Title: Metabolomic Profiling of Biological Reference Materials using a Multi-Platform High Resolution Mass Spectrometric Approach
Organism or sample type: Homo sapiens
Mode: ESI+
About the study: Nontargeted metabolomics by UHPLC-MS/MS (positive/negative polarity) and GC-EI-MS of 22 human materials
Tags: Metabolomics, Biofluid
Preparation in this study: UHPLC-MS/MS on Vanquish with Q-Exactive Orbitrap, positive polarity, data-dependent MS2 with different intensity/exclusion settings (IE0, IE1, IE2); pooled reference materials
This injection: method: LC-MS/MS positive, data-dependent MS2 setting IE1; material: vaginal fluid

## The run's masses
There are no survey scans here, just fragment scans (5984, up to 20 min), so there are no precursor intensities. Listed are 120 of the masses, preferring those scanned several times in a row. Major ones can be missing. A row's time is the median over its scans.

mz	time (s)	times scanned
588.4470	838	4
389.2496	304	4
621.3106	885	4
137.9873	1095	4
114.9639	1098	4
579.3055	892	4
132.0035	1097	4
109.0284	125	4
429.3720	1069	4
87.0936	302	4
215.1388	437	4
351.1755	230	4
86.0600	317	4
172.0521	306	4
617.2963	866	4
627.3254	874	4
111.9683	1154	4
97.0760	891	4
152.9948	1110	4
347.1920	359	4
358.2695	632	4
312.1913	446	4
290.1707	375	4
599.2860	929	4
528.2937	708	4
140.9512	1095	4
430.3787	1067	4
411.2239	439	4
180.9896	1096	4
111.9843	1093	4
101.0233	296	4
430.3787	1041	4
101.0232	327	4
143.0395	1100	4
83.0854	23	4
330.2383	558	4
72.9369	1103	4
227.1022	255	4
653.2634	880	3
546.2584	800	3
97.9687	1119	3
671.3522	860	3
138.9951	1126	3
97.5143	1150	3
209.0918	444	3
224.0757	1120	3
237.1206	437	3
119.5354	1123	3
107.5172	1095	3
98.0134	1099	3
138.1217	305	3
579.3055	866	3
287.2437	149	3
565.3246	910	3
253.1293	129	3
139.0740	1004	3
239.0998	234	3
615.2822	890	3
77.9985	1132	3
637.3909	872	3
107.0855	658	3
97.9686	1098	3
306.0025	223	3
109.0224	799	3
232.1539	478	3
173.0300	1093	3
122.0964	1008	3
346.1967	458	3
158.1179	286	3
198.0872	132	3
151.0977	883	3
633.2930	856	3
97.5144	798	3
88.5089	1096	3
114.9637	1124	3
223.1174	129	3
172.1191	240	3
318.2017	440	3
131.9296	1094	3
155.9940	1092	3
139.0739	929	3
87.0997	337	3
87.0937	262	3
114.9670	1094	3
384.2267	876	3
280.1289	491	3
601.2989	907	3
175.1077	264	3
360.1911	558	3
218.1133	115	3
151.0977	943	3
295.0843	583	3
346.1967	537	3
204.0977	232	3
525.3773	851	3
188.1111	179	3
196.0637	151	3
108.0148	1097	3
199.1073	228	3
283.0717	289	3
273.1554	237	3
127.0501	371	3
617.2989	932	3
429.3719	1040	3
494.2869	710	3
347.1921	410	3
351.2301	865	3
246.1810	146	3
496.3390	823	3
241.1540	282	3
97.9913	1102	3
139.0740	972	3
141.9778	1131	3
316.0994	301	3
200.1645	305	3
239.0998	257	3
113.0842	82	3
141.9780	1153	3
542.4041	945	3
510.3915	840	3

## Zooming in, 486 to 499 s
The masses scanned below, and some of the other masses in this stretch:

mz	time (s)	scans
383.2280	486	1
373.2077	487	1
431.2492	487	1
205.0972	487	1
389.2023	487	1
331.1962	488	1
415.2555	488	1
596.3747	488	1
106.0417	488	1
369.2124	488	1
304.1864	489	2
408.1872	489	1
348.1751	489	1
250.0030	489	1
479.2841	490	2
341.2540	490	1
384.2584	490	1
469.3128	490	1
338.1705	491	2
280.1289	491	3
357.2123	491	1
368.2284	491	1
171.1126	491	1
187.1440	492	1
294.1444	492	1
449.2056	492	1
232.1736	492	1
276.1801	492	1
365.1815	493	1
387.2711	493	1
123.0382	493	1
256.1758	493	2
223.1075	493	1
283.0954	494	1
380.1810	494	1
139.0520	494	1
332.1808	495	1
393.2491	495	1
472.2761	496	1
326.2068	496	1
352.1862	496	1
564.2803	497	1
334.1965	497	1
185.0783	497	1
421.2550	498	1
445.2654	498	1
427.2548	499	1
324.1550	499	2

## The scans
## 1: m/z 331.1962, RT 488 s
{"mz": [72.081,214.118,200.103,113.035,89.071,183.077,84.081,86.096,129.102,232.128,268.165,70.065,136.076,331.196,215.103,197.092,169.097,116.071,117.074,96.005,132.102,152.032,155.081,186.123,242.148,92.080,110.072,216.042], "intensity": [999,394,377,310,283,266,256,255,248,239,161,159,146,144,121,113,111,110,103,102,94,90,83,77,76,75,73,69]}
C14H27N4O5+; most likely C14H26N4O5 as [M+H]+. No structure assigned.
Peak formulas, by exact mass: m/z 70.065 C4H8N+; m/z 72.081 C4H10N+; m/z 84.081 C5H10N+; m/z 86.096 C5H12N+; m/z 89.071 C3H9N2O+; m/z 110.072 C5H8N3+; m/z 113.035 C4H5N2O2+; m/z 116.071 C5H10NO2+; m/z 129.102 C6H13N2O+; m/z 132.102 C6H14NO2+; m/z 136.076 C8H10NO+; m/z 155.081 C7H11N2O2+; m/z 169.097 C8H13N2O2+; m/z 183.077 C8H11N2O3+; m/z 186.123 C8H16N3O2+; m/z 197.092 C9H13N2O3+; m/z 200.103 C8H14N3O3+; m/z 214.118 C9H16N3O3+; m/z 215.103 C9H15N2O4+; m/z 232.128 C9H18N3O4+; m/z 268.165 C13H22N3O3+; m/z 331.196 precursor

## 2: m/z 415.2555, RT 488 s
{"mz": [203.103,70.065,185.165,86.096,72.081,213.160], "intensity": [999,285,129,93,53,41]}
C19H35N4O6+; most likely C19H34N4O6 as [M+H]+. No structure assigned. Likely class: Polypeptides.
Candidates for C19H34N4O6 [M+H]+, with the chance of each: CCC(C)C(N)C(=O)NC(C(=O)N1CCCC1C(=O)NC(CO)C(=O)O)C(C)C (in silico): 0.16; CCC(C)C(NC(=O)C(N)C(C)C)C(=O)N1CCCC1C(=O)NC(CO)C(=O)O (in silico): 0.04; something else: 0.80
Peak formulas, by exact mass: m/z 70.065 C4H8N+; m/z 72.081 C4H10N+; m/z 86.096 C5H12N+; m/z 185.165 C10H21N2O+; m/z 203.103 C8H15N2O4+; m/z 213.160 C11H21N2O2+

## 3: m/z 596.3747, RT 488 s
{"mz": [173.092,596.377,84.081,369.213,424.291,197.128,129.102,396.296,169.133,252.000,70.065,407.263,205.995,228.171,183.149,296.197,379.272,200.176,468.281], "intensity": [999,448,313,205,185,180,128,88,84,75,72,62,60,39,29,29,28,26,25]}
Small ions: 173.092 C7H13N2O3+, 169.133 C9H17N2O+, 129.102 C6H13N2O+, 84.081 C5H10N+, 70.065 C4H8N+. Often a marker: 84.081 (lysine or pipecolate immonium); isomers are possible. No confident formula. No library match.

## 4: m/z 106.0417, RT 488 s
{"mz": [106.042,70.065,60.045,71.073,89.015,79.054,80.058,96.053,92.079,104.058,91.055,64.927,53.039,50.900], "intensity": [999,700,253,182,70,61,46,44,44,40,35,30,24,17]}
Best ion formula, uncertain: C4H9ClN+. The call may need more than this one scan.
Candidates for C4H8ClN [M+H]+, with the chance of each: 1-chlorobutan-2-imine, CCC(=N)CCl: 0.18; 3-chlorobut-2-en-2-amine, CC(N)=C(C)Cl: 0.18; 3-chloro-2-methylprop-1-en-1-amine, CC(=CN)CCl: 0.05; 1-chloro-2-methylprop-1-en-1-amine, CC(C)=C(N)Cl: 0.04; something else: 0.55
Peak formulas, by exact mass: m/z 70.065 C4H8N+; m/z 89.015 C4H6Cl+; m/z 106.042 precursor

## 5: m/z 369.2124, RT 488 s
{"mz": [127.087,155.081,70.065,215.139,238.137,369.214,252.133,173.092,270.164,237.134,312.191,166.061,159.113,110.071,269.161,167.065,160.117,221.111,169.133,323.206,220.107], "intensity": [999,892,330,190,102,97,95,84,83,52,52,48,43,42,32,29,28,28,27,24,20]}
C17H29N4O5+; most likely C17H28N4O5 as [M+H]+. No structure assigned. Likely class: Polypeptides.
Candidates for C17H28N4O5 [M+H]+, with the chance of each: CC(C)C(NC(=O)C1CCCN1C(=O)C1CCCN1C(=O)CN)C(=O)O (in silico): 0.22; something else: 0.78
Peak formulas, by exact mass: m/z 70.065 C4H8N+; m/z 110.071 C5H8N3+; m/z 127.087 C6H11N2O+; m/z 155.081 C7H11N2O2+; m/z 159.113 C7H15N2O2+; m/z 166.061 C7H8N3O2+; m/z 173.092 C7H13N2O3+; m/z 215.139 C10H19N2O3+; m/z 237.134 C11H17N4O2+; m/z 252.133 C12H18N3O3+; m/z 312.191 C15H26N3O4+; m/z 369.214 precursor

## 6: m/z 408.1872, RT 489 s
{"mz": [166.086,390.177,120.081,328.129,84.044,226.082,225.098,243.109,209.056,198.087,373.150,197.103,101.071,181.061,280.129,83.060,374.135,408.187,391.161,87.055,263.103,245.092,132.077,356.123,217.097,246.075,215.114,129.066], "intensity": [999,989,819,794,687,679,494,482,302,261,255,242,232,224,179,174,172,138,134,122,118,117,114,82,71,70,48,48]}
Tentatively Gln-Asn-Phe, NC(=O)CCC(N)C(=O)NC(CC(N)=O)C(=O)NC(Cc1ccccc1)C(=O)O or a related isomer (C18H25N5O6, [M+H]+).
Peak formulas, by exact mass: m/z 83.060 C4H7N2+; m/z 84.044 C4H6NO+; m/z 87.055 C3H7N2O+; m/z 101.071 C4H9N2O+; m/z 120.081 C8H10N+; m/z 129.066 C5H9N2O2+; m/z 132.077 C4H10N3O2+; m/z 166.086 C9H12NO2+; m/z 181.061 C8H9N2O3+; m/z 197.103 C8H13N4O2+; m/z 198.087 C8H12N3O3+; m/z 209.056 C9H9N2O4+; m/z 215.114 C8H15N4O3+; m/z 217.097 C12H13N2O2+; m/z 225.098 C9H13N4O3+; m/z 226.082 C9H12N3O4+; m/z 243.109 C9H15N4O4+; m/z 245.092 C13H13N2O3+; m/z 246.075 C13H12NO4+; m/z 263.103 C13H15N2O4+; m/z 280.129 C13H18N3O4+; m/z 328.129 C17H18N3O4+; m/z 373.150 C18H21N4O5+; m/z 390.177 C18H24N5O5+; m/z 391.161 C18H23N4O6+; m/z 408.187 precursor

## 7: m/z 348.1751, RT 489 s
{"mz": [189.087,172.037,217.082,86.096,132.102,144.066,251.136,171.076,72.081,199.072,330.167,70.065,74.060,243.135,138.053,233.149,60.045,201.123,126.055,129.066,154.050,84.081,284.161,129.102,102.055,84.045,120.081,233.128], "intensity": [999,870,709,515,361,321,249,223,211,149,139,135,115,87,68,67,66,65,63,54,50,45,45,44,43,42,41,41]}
C14H26N3O7+; most likely C14H25N3O7 as [M+H]+. No structure assigned.
Candidates for C14H25N3O7 [M+H]+, with the chance of each: Asp-Thr-Leu, CC(C)CC(NC(=O)C(NC(=O)C(N)CC(=O)O)C(C)O)C(=O)O: 0.09; Asp-Thr-Ile, CCC(C)C(NC(=O)C(NC(=O)C(N)CC(=O)O)C(C)O)C(=O)O: 0.08; something else: 0.83
Peak formulas, by exact mass: m/z 60.045 C2H6NO+; m/z 70.065 C4H8N+; m/z 72.081 C4H10N+; m/z 74.060 C3H8NO+; m/z 84.045 C4H6NO+; m/z 84.081 C5H10N+; m/z 86.096 C5H12N+; m/z 102.055 C4H8NO2+; m/z 120.081 C8H10N+; m/z 126.055 C6H8NO2+; m/z 129.066 C5H9N2O2+; m/z 129.102 C6H13N2O+; m/z 132.102 C6H14NO2+; m/z 144.066 C6H10NO3+; m/z 154.050 C7H8NO3+; m/z 171.076 C7H11N2O3+; m/z 172.037 C7H8O5+•; m/z 189.087 C7H13N2O4+; m/z 199.072 C8H11N2O4+; m/z 201.123 C9H17N2O3+; m/z 217.082 C8H13N2O5+; m/z 233.128 C13H17N2O2+; m/z 233.149 C10H21N2O4+; m/z 243.135 C11H19N2O4+; m/z 284.161 C13H22N3O4+; m/z 330.167 C14H24N3O6+

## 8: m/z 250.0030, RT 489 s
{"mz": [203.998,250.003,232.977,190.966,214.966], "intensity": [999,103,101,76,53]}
C9H10Cl2NO3+; most likely C9H9Cl2NO3 as [M+H]+. No structure assigned. Likely class: Carboxylic acids and derivatives.
Candidates for C9H9Cl2NO3 [M+H]+, with the chance of each: NC(Cc1cc(Cl)c(O)c(Cl)c1)C(=O)O: 0.60; 2-amino-3-(2,6-dichloro-4-hydroxyphenyl)propanoic acid, NC(Cc1c(Cl)cc(O)cc1Cl)C(=O)O: 0.05; something else: 0.35
Peak formulas, by exact mass: m/z 190.966 C7H5Cl2O2+; m/z 203.998 C8H8Cl2NO+; m/z 214.966 C9H5Cl2O2+; m/z 232.977 C9H7Cl2O3+; m/z 250.003 precursor

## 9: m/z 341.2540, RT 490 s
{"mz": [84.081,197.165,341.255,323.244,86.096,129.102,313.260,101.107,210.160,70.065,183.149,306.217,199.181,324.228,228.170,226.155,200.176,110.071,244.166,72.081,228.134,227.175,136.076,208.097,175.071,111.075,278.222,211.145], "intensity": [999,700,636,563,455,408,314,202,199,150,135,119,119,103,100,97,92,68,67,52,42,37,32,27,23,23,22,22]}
Composition C17H33N4O3+; not identified further. Likely class: Carboxylic acids and derivatives.
Peak formulas, by exact mass: m/z 70.065 C4H8N+; m/z 72.081 C4H10N+; m/z 84.081 C5H10N+; m/z 86.096 C5H12N+; m/z 101.107 C5H13N2+; m/z 110.071 C5H8N3+; m/z 129.102 C6H13N2O+; m/z 183.149 C10H19N2O+; m/z 197.165 C11H21N2O+; m/z 199.181 C11H23N2O+; m/z 200.176 C10H22N3O+; m/z 210.160 C11H20N3O+; m/z 226.155 C11H20N3O2+; m/z 228.134 C10H18N3O3+; m/z 228.170 C11H22N3O2+; m/z 244.166 C11H22N3O3+; m/z 306.217 C17H28N3O2+; m/z 313.260 C16H33N4O2+; m/z 323.244 C17H31N4O2+; m/z 324.228 C17H30N3O3+; m/z 341.255 precursor

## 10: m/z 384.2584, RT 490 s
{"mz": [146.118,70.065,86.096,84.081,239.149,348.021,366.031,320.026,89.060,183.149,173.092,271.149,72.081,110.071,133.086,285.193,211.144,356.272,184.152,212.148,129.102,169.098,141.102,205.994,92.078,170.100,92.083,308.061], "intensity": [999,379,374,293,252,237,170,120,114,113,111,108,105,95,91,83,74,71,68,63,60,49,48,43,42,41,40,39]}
Small ions: 173.092 C7H13N2O3+, 146.118 C7H16NO2+, 133.086 C6H13O3+, 129.102 C6H13N2O+, 110.071 C5H8N3+, 89.060 C4H9O2+, 86.096 C5H12N+, 84.081 C5H10N+, 72.081 C4H10N+, 70.065 C4H8N+. Often a marker: 86.096 (leucine or isoleucine immonium), 84.081 (lysine or pipecolate immonium), 70.065 (proline immonium); isomers are possible. Candidate ion formulas, none certain: C17H38NO8+, score 0.32. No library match.

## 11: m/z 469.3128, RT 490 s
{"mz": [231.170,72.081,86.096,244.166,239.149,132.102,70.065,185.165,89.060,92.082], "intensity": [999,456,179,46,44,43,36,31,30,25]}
Small ions: 86.096 C5H12N+, 72.081 C4H10N+. Often a marker: 86.096 (leucine or isoleucine immonium); isomers are possible. No confident formula. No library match.

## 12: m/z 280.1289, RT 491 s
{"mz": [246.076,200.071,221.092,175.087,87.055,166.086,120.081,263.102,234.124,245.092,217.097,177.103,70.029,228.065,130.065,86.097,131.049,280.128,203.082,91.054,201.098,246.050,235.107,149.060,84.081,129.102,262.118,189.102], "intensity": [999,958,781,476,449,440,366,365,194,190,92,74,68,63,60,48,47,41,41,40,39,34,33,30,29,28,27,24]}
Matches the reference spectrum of asparaginyl-phenylalanine. Formula C13H17N3O4, ion [M+H]+, structure NC(=O)CC(N)C(=O)NC(Cc1ccccc1)C(=O)O. Compound class: Organic acids and derivatives > Carboxylic acids and derivatives.
Peak formulas, by exact mass: m/z 86.097 C5H12N+; m/z 87.055 C3H7N2O+; m/z 91.054 C7H7+ benzyl/tropylium; m/z 120.081 C8H10N+ phenylalanine immonium; m/z 129.102 C6H13N2O+; m/z 130.065 C9H8N+; m/z 131.049 C9H7O+; m/z 149.060 C9H9O2+ (piece *C(Cc1ccccc1)C(=O)O); m/z 166.086 C9H12NO2+ (piece *NC(Cc1ccccc1)C(=O)O); m/z 175.087 C10H11N2O+; m/z 177.103 C10H13N2O+; m/z 189.102 C11H13N2O+; m/z 200.071 C12H10NO2+; m/z 203.082 C11H11N2O2+; m/z 217.097 C12H13N2O2+; m/z 221.092 C11H13N2O3+ (piece *C(N)C(=O)NC(Cc1ccccc1)C(=O)O); m/z 234.124 C12H16N3O2+; m/z 235.107 C12H15N2O3+; m/z 245.092 C13H13N2O3+; m/z 263.102 C13H15N2O4+; m/z 280.128 precursor

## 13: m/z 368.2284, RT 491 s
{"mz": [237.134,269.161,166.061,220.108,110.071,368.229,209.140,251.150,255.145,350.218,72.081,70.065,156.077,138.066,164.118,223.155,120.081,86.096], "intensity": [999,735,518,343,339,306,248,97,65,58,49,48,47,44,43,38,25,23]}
Tentatively CC(C)CC(NC(=O)C(Cc1cnc[nH]1)NC(=O)C(N)C(C)C)C(=O)O or a related isomer (C17H29N5O4, [M+H]+). Likely class: Polypeptides.
Candidates for C17H29N5O4 [M+H]+, with the chance of each: CCC(C)C(NC(=O)C(Cc1cnc[nH]1)NC(=O)C(N)C(C)C)C(=O)O: 0.12; CC(C)CC(NC(=O)C(Cc1cnc[nH]1)NC(=O)C(N)C(C)C)C(=O)O: 0.12; something else: 0.76
Peak formulas, by exact mass: m/z 70.065 C4H8N+; m/z 72.081 C4H10N+; m/z 110.071 C5H8N3+; m/z 138.066 C6H8N3O+; m/z 156.077 C6H10N3O2+; m/z 164.118 C9H14N3+; m/z 166.061 C7H8N3O2+; m/z 209.140 C10H17N4O+; m/z 220.108 C11H14N3O2+; m/z 237.134 C11H17N4O2+; m/z 251.150 C12H19N4O2+; m/z 255.145 C11H19N4O3+; m/z 269.161 C12H21N4O3+; m/z 350.218 C17H28N5O3+; m/z 368.229 precursor

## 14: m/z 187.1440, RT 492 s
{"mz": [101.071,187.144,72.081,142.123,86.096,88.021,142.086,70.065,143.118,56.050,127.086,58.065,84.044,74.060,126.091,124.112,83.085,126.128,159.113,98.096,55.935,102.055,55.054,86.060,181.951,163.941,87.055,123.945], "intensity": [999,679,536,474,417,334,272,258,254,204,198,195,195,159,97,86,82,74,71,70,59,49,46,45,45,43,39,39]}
Composition C9H19N2O2+; not identified further. May be an in-source fragment.
Peak formulas, by exact mass: m/z 55.054 C4H7+; m/z 56.050 C3H6N+; m/z 58.065 C3H8N+; m/z 70.065 C4H8N+; m/z 72.081 C4H10N+; m/z 74.060 C3H8NO+; m/z 83.085 C6H11+; m/z 84.044 C4H6NO+; m/z 86.060 C4H8NO+; m/z 86.096 C5H12N+; m/z 98.096 C6H12N+; m/z 101.071 C4H9N2O+; m/z 102.055 C4H8NO2+; m/z 124.112 C8H14N+; m/z 126.091 C7H12NO+; m/z 126.128 C8H16N+; m/z 127.086 C6H11N2O+; m/z 142.086 C7H12NO2+; m/z 142.123 C8H16NO+; m/z 143.118 C7H15N2O+; m/z 159.113 C7H15N2O2+; m/z 187.144 precursor

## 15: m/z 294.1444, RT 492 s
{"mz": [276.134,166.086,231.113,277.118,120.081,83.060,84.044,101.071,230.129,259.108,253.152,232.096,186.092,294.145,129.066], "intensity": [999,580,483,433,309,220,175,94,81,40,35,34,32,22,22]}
Tentatively Gln-Phe, NC(=O)CCC(N)C(=O)NC(Cc1ccccc1)C(=O)O or a related isomer (C14H19N3O4, [M+H]+). Likely class: Carboxylic acids and derivatives.
Peak formulas, by exact mass: m/z 83.060 C4H7N2+; m/z 84.044 C4H6NO+; m/z 101.071 C4H9N2O+; m/z 120.081 C8H10N+; m/z 166.086 C9H12NO2+; m/z 230.129 C13H16N3O+; m/z 231.113 C13H15N2O2+; m/z 259.108 C14H15N2O3+; m/z 276.134 C14H18N3O3+; m/z 277.118 C14H17N2O4+; m/z 294.145 precursor

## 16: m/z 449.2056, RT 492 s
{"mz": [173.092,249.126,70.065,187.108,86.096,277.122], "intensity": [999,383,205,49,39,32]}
Small ions: 173.092 C7H13N2O3+, 70.065 C4H8N+. Often a marker: 70.065 (proline immonium); isomers are possible. Candidate ion formulas, none certain: C18H33N4O7S+, score 0.46. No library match.

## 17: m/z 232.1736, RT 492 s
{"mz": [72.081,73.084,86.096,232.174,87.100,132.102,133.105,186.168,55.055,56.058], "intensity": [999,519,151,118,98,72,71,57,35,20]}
Tentatively ValylIsoleucine, CCC(C)C(NC(=O)C(N)C(C)C)C(=O)O or a related isomer (C11H22N2O3, [M+H]+). Likely class: Carboxylic acids and derivatives. The selected precursor is its M+1 isotope peak.

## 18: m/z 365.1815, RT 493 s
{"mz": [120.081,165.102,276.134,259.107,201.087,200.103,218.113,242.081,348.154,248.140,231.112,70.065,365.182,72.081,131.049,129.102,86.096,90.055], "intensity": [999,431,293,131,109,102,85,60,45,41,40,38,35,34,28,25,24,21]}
Tentatively Phe-Gln-Ala, CC(NC(=O)C(CCC(N)=O)NC(=O)C(N)Cc1ccccc1)C(=O)O or a related isomer (C17H24N4O5, [M+H]+).
Peak formulas, by exact mass: m/z 120.081 C8H10N+; m/z 165.102 C9H13N2O+; m/z 200.103 C8H14N3O3+; m/z 201.087 C8H13N2O4+; m/z 218.113 C8H16N3O4+; m/z 231.112 C13H15N2O2+; m/z 242.081 C14H12NO3+; m/z 248.140 C13H18N3O2+; m/z 259.107 C14H15N2O3+; m/z 276.134 C14H18N3O3+; m/z 348.154 C17H22N3O5+; m/z 365.182 precursor

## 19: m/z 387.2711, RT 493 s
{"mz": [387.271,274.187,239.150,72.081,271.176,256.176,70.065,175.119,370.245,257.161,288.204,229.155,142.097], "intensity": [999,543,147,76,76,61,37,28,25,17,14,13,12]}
C17H35N6O4+; most likely C17H34N6O4 as [M+H]+. No structure assigned. Likely class: Polypeptides. A better scan would help confirm this.
Candidates for C17H34N6O4 [M+H]+, with the chance of each: Val-Arg-Ile, CCC(C)C(NC(=O)C(CCCN=C(N)N)NC(=O)C(N)C(C)C)C(=O)O: 0.09; Val-Arg-Leu, CC(C)CC(NC(=O)C(CCCN=C(N)N)NC(=O)C(N)C(C)C)C(=O)O: 0.08; something else: 0.83
Peak formulas, by exact mass: m/z 70.065 C4H8N+; m/z 72.081 C4H10N+; m/z 175.119 C6H15N4O2+; m/z 239.150 C11H19N4O2+; m/z 256.176 C11H22N5O2+; m/z 271.176 C12H23N4O3+; m/z 274.187 C11H24N5O3+; m/z 370.245 C17H32N5O4+; m/z 387.271 precursor

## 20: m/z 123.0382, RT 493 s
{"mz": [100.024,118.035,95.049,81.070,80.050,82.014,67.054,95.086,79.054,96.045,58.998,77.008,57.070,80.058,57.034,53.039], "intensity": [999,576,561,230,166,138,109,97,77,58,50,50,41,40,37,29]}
No confident formula. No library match.

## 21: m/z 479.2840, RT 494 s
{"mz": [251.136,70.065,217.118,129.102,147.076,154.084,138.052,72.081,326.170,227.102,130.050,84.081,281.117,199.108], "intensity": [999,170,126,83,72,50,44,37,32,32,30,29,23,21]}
Best ion formula, uncertain: C22H40N4NaO6+. A better scan would help confirm this.
Peak formulas, by exact mass: m/z 70.065 C4H8N+; m/z 129.102 C6H13N2O+; m/z 138.052 C5H9NNaO2+; m/z 147.076 C5H11N2O3+; m/z 154.084 C6H13NNaO2+; m/z 217.118 C9H17N2O4+; m/z 251.136 C11H20N2NaO3+

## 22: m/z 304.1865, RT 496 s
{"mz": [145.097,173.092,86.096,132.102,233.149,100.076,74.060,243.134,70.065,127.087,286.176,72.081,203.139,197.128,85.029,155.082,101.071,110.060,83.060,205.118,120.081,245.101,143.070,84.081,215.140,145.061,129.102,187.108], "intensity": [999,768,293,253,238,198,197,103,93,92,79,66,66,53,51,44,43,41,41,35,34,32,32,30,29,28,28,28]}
C13H26N3O5+; most likely C13H25N3O5 as [M+H]+. No structure assigned. Likely class: Polypeptides.
Candidates for C13H25N3O5 [M+H]+, with the chance of each: Ala-Thr-Leu, CC(C)CC(NC(=O)C(NC(=O)C(C)N)C(C)O)C(=O)O: 0.11; Thr-Ala-Leu, CC(C)CC(NC(=O)C(C)NC(=O)C(N)C(C)O)C(=O)O: 0.06; Ala-Thr-Ile, CCC(C)C(NC(=O)C(NC(=O)C(C)N)C(C)O)C(=O)O: 0.04; something else: 0.79
Peak formulas, by exact mass: m/z 70.065 C4H8N+; m/z 72.081 C4H10N+; m/z 74.060 C3H8NO+; m/z 83.060 C4H7N2+; m/z 85.029 C4H5O2+; m/z 86.096 C5H12N+; m/z 100.076 C5H10NO+; m/z 101.071 C4H9N2O+; m/z 110.060 C6H8NO+; m/z 127.087 C6H11N2O+; m/z 132.102 C6H14NO2+; m/z 145.097 C6H13N2O2+; m/z 155.082 C7H11N2O2+; m/z 173.092 C7H13N2O3+; m/z 197.128 C10H17N2O2+; m/z 203.139 C9H19N2O3+; m/z 233.149 C10H21N2O4+; m/z 243.134 C11H19N2O4+; m/z 286.176 C13H24N3O4+

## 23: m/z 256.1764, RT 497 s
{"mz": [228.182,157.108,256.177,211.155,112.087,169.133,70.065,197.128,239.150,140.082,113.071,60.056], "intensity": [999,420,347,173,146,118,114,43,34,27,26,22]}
Best ion formula, uncertain: C11H22N5O2+. Likely class: Carboxylic acids and derivatives.
Peak formulas, by exact mass: m/z 70.065 C4H8N+; m/z 112.087 C5H10N3+; m/z 157.108 C6H13N4O+; m/z 169.133 C9H17N2O+; m/z 197.128 C10H17N2O2+; m/z 211.155 C10H19N4O+; m/z 228.182 C10H22N5O+; m/z 256.177 precursor

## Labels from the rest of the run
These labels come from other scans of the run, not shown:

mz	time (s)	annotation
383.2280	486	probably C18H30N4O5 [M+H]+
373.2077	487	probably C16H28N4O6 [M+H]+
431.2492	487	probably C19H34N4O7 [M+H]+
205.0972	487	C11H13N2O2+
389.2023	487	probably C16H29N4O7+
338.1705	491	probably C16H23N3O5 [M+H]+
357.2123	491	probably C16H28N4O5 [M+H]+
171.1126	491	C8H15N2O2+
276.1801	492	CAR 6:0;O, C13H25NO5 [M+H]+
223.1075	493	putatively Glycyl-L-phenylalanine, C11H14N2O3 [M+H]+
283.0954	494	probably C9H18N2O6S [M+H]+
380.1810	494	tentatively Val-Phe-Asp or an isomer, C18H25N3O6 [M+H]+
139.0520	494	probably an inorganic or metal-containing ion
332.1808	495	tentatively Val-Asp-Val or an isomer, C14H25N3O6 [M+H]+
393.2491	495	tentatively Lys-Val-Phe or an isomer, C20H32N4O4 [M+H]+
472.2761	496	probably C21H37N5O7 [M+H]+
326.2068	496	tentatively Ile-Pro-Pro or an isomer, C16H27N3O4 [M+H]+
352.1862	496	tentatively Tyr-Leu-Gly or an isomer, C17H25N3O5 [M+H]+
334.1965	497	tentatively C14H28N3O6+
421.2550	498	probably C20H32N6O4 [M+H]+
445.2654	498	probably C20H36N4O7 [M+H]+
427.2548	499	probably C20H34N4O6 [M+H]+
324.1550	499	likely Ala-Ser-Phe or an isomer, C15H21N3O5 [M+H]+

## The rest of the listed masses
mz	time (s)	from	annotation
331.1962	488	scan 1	probably C14H26N4O5 [M+H]+
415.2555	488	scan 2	probably C19H34N4O6 [M+H]+
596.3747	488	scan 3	unlabelled
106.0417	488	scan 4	tentatively C4H9ClN+
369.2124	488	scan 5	probably C17H28N4O5 [M+H]+
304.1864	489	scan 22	probably C13H25N3O5 [M+H]+
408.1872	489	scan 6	tentatively Gln-Asn-Phe or an isomer, C18H25N5O6 [M+H]+
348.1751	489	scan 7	probably C14H25N3O7 [M+H]+
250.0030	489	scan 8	probably C9H9Cl2NO3 [M+H]+
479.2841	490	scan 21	tentatively C22H40N4NaO6+
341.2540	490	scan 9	C17H33N4O3+
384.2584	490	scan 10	unlabelled
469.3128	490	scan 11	unlabelled
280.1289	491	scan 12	putatively asparaginyl-phenylalanine, C13H17N3O4 [M+H]+
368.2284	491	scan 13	tentatively CC(C)CC(NC(=O)C(Cc1cnc[nH]1)NC(=O)C(N)C(C)C)C(=O)O or an isomer, C17H29N5O4 [M+H]+
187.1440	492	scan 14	C9H19N2O2+
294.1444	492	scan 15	tentatively Gln-Phe or an isomer, C14H19N3O4 [M+H]+
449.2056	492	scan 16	unlabelled
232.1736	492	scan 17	perhaps an isotope peak of C11H23N2O3+
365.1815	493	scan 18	tentatively Phe-Gln-Ala or an isomer, C17H24N4O5 [M+H]+
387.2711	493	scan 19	probably C17H34N6O4 [M+H]+
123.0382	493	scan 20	unlabelled
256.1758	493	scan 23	tentatively C11H22N5O2+
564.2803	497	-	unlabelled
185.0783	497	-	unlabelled